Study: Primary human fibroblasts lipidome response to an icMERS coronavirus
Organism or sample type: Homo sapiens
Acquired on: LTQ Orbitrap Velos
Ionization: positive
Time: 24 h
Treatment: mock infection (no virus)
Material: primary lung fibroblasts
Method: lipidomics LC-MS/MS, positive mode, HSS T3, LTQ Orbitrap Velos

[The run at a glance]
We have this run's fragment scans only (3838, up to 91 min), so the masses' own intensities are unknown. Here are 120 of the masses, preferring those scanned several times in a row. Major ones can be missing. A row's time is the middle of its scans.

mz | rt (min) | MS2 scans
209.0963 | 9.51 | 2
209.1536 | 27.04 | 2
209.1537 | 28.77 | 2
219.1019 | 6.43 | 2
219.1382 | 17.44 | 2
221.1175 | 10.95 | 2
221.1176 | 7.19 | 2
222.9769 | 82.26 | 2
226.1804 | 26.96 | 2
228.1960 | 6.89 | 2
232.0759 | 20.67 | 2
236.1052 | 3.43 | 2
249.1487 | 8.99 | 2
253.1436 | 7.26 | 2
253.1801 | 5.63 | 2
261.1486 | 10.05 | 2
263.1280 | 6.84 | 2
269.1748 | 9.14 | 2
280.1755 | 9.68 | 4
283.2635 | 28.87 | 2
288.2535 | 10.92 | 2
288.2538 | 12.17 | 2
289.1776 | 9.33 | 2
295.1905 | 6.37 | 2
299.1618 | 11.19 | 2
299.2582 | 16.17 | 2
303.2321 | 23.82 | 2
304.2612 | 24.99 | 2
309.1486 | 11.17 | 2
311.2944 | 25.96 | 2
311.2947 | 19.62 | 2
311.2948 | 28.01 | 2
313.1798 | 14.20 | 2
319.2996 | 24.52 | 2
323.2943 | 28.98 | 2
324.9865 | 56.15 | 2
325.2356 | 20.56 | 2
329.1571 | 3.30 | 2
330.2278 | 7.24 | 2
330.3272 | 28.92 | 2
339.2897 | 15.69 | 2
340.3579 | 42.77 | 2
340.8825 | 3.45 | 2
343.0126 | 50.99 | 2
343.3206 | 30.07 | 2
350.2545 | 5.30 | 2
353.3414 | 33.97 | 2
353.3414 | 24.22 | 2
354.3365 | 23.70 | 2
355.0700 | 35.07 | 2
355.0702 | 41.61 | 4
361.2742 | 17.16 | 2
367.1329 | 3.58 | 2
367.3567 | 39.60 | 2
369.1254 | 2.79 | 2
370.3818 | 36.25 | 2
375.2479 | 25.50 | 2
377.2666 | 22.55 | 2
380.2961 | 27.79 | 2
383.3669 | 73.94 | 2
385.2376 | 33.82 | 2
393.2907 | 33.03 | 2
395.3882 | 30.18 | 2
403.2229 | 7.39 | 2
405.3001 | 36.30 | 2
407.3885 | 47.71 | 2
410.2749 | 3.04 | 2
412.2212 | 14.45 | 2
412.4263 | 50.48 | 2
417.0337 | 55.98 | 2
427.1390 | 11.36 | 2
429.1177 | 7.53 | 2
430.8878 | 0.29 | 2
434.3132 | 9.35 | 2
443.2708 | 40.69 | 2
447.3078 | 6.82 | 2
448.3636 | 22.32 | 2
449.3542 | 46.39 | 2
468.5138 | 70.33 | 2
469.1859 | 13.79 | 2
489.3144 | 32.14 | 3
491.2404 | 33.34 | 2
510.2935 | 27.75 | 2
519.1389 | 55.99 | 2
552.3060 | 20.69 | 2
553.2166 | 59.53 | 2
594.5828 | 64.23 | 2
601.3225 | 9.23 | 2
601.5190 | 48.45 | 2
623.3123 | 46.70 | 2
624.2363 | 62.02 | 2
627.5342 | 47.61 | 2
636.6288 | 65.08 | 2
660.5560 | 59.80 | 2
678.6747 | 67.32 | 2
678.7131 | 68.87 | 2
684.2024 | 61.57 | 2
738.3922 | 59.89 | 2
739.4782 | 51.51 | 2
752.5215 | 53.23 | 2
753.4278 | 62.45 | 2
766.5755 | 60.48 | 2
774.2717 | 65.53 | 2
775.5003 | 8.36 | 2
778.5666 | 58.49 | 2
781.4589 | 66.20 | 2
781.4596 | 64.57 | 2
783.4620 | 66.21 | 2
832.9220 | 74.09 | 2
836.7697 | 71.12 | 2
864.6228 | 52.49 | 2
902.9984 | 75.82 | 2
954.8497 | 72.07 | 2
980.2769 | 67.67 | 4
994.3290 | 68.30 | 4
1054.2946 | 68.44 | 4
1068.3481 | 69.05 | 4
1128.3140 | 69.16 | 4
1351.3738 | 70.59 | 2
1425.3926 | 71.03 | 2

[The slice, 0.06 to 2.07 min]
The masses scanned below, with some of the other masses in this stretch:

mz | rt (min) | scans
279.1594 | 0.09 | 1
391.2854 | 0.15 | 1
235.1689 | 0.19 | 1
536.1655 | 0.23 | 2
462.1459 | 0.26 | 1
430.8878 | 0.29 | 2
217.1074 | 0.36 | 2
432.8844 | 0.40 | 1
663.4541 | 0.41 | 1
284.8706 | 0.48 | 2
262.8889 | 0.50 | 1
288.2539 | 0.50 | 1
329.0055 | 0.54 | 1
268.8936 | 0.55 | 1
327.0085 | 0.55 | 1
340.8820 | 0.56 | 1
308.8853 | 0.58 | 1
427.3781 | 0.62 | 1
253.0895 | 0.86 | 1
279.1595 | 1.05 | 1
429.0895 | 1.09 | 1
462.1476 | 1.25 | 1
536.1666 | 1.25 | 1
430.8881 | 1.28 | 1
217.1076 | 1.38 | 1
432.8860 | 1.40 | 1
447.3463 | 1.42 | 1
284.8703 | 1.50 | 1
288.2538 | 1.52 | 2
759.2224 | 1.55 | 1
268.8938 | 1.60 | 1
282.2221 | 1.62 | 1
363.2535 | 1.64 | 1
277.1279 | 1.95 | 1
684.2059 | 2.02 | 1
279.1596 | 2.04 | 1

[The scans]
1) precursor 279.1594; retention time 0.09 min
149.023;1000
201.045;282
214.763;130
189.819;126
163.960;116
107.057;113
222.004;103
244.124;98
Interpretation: Likely formula C16H22O4 ([M+H]+, ion C16H23O4+).
Assigned peaks:
  149.023 = C8H5O3+
Chance of each structure for C16H22O4 [M+H]+:
  Octyl hydrogen phthalate, CCCCCCCCOC(=O)c1ccccc1C(=O)O, p=0.20
  Dibutyl phthalate, CCCCOC(=O)c1ccccc1C(=O)OCCCC, p=0.05
  Diisobutyl phthalate, CC(C)COC(=O)c1ccccc1C(=O)OCC(C)C, p=0.05
  not listed, p=0.70

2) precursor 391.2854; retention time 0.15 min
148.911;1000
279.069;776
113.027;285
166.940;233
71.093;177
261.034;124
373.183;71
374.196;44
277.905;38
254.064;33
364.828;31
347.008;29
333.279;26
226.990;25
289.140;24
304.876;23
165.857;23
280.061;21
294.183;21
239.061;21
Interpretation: Ion formula probably C24H39O4+. This scan alone may not settle the call. Much of the strong signal is not assigned to this ion.

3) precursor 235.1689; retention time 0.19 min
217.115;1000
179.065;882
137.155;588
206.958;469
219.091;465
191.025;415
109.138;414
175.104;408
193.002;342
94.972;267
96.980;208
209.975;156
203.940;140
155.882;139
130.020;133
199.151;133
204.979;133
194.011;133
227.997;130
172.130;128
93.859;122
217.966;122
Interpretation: Ion formula probably C15H23O2+. This scan alone may not settle the call. Much of the strong signal is not assigned to this ion.

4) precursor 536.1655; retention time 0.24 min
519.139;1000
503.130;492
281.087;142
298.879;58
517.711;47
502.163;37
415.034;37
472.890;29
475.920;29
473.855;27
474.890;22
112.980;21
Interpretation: Reads as siloxane background ion. This scan alone may not settle the call.

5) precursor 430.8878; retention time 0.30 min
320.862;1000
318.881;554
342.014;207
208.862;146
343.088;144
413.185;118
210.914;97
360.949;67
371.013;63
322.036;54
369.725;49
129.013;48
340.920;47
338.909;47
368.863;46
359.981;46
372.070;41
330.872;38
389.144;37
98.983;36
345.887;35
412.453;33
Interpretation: Reads as inorganic or metal-containing ion. This scan alone may not settle the call.

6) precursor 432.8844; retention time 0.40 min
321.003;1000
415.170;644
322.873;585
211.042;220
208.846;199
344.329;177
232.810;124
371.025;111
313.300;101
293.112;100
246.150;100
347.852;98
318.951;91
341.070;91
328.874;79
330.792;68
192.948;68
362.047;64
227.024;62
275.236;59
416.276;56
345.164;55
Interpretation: Reads as inorganic or metal-containing ion. This scan alone may not settle the call.

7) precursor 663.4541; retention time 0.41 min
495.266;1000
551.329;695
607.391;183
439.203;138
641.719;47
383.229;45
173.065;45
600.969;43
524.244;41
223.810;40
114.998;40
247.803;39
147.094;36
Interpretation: [M+H]+ of C42H63O4P, probably Tris(2,4-di-tert-butylphenyl)phosphate, CC(C)(C)c1ccc(OP(=O)(Oc2ccc(C(C)(C)C)cc2C(C)(C)C)Oc2ccc(C(C)(C)C)cc2C(C)(C)C)c(C(C)(C)C)c1.
Assigned peaks:
  439.203 = C26H32O4P+
  495.266 = C30H40O4P+
  551.329 = C34H48O4P+
  607.391 = C38H56O4P+
Chance of each structure for C42H63O4P [M+H]+:
  Tris(2,4-di-tert-butylphenyl)phosphate, CC(C)(C)c1ccc(OP(=O)(Oc2ccc(C(C)(C)C)cc2C(C)(C)C)Oc2ccc(C(C)(C)C)cc2C(C)(C)C)c(C(C)(C)C)c1, p=0.79
  tris(3,5-ditert-butylphenyl) phosphate, CC(C)(C)c1cc(OP(=O)(Oc2cc(C(C)(C)C)cc(C(C)(C)C)c2)Oc2cc(C(C)(C)C)cc(C(C)(C)C)c2)cc(C(C)(C)C)c1, p=0.04
  not listed, p=0.17

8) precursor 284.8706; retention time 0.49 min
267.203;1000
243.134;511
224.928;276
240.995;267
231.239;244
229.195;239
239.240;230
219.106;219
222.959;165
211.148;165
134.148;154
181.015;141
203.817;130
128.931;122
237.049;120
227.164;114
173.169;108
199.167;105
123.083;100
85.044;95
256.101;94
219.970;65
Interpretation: Reads as inorganic or metal-containing ion. This scan alone may not settle the call.

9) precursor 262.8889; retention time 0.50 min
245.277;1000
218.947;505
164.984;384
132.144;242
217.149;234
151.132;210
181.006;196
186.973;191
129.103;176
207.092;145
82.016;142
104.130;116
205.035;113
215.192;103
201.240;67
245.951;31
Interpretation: Reads as inorganic or metal-containing ion. This scan alone may not settle the call.

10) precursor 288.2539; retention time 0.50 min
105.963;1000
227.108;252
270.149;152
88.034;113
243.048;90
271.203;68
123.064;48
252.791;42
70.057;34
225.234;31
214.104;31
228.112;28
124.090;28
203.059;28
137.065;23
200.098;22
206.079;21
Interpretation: Ion formula probably C16H34NO3+. Much of the strong signal is not assigned to this ion.

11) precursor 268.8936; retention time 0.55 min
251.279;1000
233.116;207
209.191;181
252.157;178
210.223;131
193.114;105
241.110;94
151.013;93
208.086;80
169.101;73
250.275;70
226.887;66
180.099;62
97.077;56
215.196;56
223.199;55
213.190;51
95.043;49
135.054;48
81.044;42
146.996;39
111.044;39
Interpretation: Unassigned.

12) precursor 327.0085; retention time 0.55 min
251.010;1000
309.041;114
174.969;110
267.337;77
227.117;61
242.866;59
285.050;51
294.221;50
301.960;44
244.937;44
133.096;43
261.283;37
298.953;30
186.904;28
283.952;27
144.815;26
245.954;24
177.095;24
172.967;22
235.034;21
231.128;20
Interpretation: Ion formula probably C9H19Cl3O4P+. This scan alone may not settle the call. Much of the strong signal is not assigned to this ion.

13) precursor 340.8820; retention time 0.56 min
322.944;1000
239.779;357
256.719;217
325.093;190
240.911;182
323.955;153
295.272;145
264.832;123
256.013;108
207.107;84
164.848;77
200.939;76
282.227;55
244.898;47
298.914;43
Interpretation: Reads as inorganic or metal-containing ion.

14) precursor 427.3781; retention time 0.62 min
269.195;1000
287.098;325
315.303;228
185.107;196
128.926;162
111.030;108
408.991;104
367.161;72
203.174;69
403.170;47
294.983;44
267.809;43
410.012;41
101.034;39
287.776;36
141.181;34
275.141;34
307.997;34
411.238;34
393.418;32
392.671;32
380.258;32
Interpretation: Ion formula probably C26H51O4+. This scan alone may not settle the call. Much of the strong signal is not assigned to this ion.

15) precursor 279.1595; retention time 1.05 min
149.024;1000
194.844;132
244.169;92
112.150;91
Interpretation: Likely formula C16H22O4 ([M+H]+, ion C16H23O4+).
Assigned peaks:
  149.024 = C8H5O3+

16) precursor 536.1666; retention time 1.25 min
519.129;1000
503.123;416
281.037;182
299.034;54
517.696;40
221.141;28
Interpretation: Reads as siloxane background ion. This scan alone may not settle the call.

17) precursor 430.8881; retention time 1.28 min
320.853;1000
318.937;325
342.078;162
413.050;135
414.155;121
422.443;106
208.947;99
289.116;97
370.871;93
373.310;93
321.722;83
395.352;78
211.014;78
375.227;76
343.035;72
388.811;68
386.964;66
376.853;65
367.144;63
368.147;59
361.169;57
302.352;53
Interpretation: Reads as inorganic or metal-containing ion. This scan alone may not settle the call.

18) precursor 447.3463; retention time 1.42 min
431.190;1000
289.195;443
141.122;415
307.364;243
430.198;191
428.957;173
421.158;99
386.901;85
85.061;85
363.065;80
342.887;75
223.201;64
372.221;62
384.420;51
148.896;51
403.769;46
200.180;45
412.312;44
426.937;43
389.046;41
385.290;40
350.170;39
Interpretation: Ion formula probably C28H47O4+. This scan alone may not settle the call. Much of the strong signal is not assigned to this ion.

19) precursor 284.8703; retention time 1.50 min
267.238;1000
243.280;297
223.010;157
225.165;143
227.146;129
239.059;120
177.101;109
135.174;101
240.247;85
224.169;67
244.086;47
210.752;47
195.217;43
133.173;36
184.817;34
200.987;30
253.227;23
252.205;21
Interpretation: Reads as inorganic or metal-containing ion. This scan alone may not settle the call.

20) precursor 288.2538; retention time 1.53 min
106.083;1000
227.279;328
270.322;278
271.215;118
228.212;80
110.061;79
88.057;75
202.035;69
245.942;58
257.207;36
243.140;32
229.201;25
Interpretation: Ion formula probably C16H34NO3+. Much of the strong signal is not assigned to this ion.

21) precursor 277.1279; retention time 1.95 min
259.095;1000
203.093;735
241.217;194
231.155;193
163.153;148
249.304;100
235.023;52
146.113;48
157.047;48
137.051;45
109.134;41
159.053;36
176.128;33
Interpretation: Ion formula probably C12H21O7+. Much of the strong signal is not assigned to this ion.

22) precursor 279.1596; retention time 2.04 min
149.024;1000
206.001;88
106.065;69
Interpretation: Likely formula C16H22O4 ([M+H]+, ion C16H23O4+).
Assigned peaks:
  149.024 = C8H5O3+

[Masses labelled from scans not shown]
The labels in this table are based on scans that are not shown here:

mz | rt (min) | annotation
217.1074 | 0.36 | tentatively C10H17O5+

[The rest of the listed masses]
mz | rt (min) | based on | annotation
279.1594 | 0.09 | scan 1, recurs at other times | probably C16H22O4 [M+H]+ (perhaps background, or a peak's tail)
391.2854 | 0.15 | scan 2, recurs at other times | tentatively C24H39O4+ (the spectrum may be mixed) (perhaps background, or a peak's tail)
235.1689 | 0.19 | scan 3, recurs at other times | tentatively C15H23O2+ (the spectrum may be mixed) (perhaps background, or a peak's tail)
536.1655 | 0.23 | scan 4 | probably a siloxane background ion
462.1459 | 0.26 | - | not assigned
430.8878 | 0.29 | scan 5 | probably an inorganic or metal-containing ion
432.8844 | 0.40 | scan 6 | probably an inorganic or metal-containing ion
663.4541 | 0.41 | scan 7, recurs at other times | likely Tris(2,4-di-tert-butylphenyl)phosphate, C42H63O4P [M+H]+, usually a lab contaminant (perhaps background, or a peak's tail)
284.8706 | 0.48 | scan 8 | probably an inorganic or metal-containing ion
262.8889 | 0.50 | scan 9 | probably an inorganic or metal-containing ion
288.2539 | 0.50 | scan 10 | tentatively C16H34NO3+ (the spectrum may be mixed)
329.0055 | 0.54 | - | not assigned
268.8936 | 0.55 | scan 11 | not assigned
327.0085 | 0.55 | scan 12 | tentatively C9H19Cl3O4P+ (the spectrum may be mixed)
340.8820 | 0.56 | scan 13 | probably an inorganic or metal-containing ion
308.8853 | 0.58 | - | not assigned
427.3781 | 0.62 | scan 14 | tentatively C26H51O4+ (the spectrum may be mixed)
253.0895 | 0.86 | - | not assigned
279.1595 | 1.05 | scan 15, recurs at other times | probably C16H22O4 [M+H]+ (perhaps background, or a peak's tail)
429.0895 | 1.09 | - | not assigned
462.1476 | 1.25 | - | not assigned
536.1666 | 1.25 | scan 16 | probably a siloxane background ion
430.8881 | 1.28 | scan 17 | probably an inorganic or metal-containing ion
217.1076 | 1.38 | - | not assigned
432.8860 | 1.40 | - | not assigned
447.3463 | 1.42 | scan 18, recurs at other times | tentatively C28H47O4+ (the spectrum may be mixed) (perhaps background, or a peak's tail)
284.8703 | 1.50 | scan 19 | probably an inorganic or metal-containing ion
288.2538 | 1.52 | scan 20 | tentatively C16H34NO3+ (the spectrum may be mixed)
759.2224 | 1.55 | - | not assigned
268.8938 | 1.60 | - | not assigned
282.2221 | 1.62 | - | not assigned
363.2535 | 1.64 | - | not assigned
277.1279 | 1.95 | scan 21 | tentatively C12H21O7+ (the spectrum may be mixed)
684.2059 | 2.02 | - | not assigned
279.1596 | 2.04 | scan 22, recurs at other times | probably C16H22O4 [M+H]+ (perhaps background, or a peak's tail)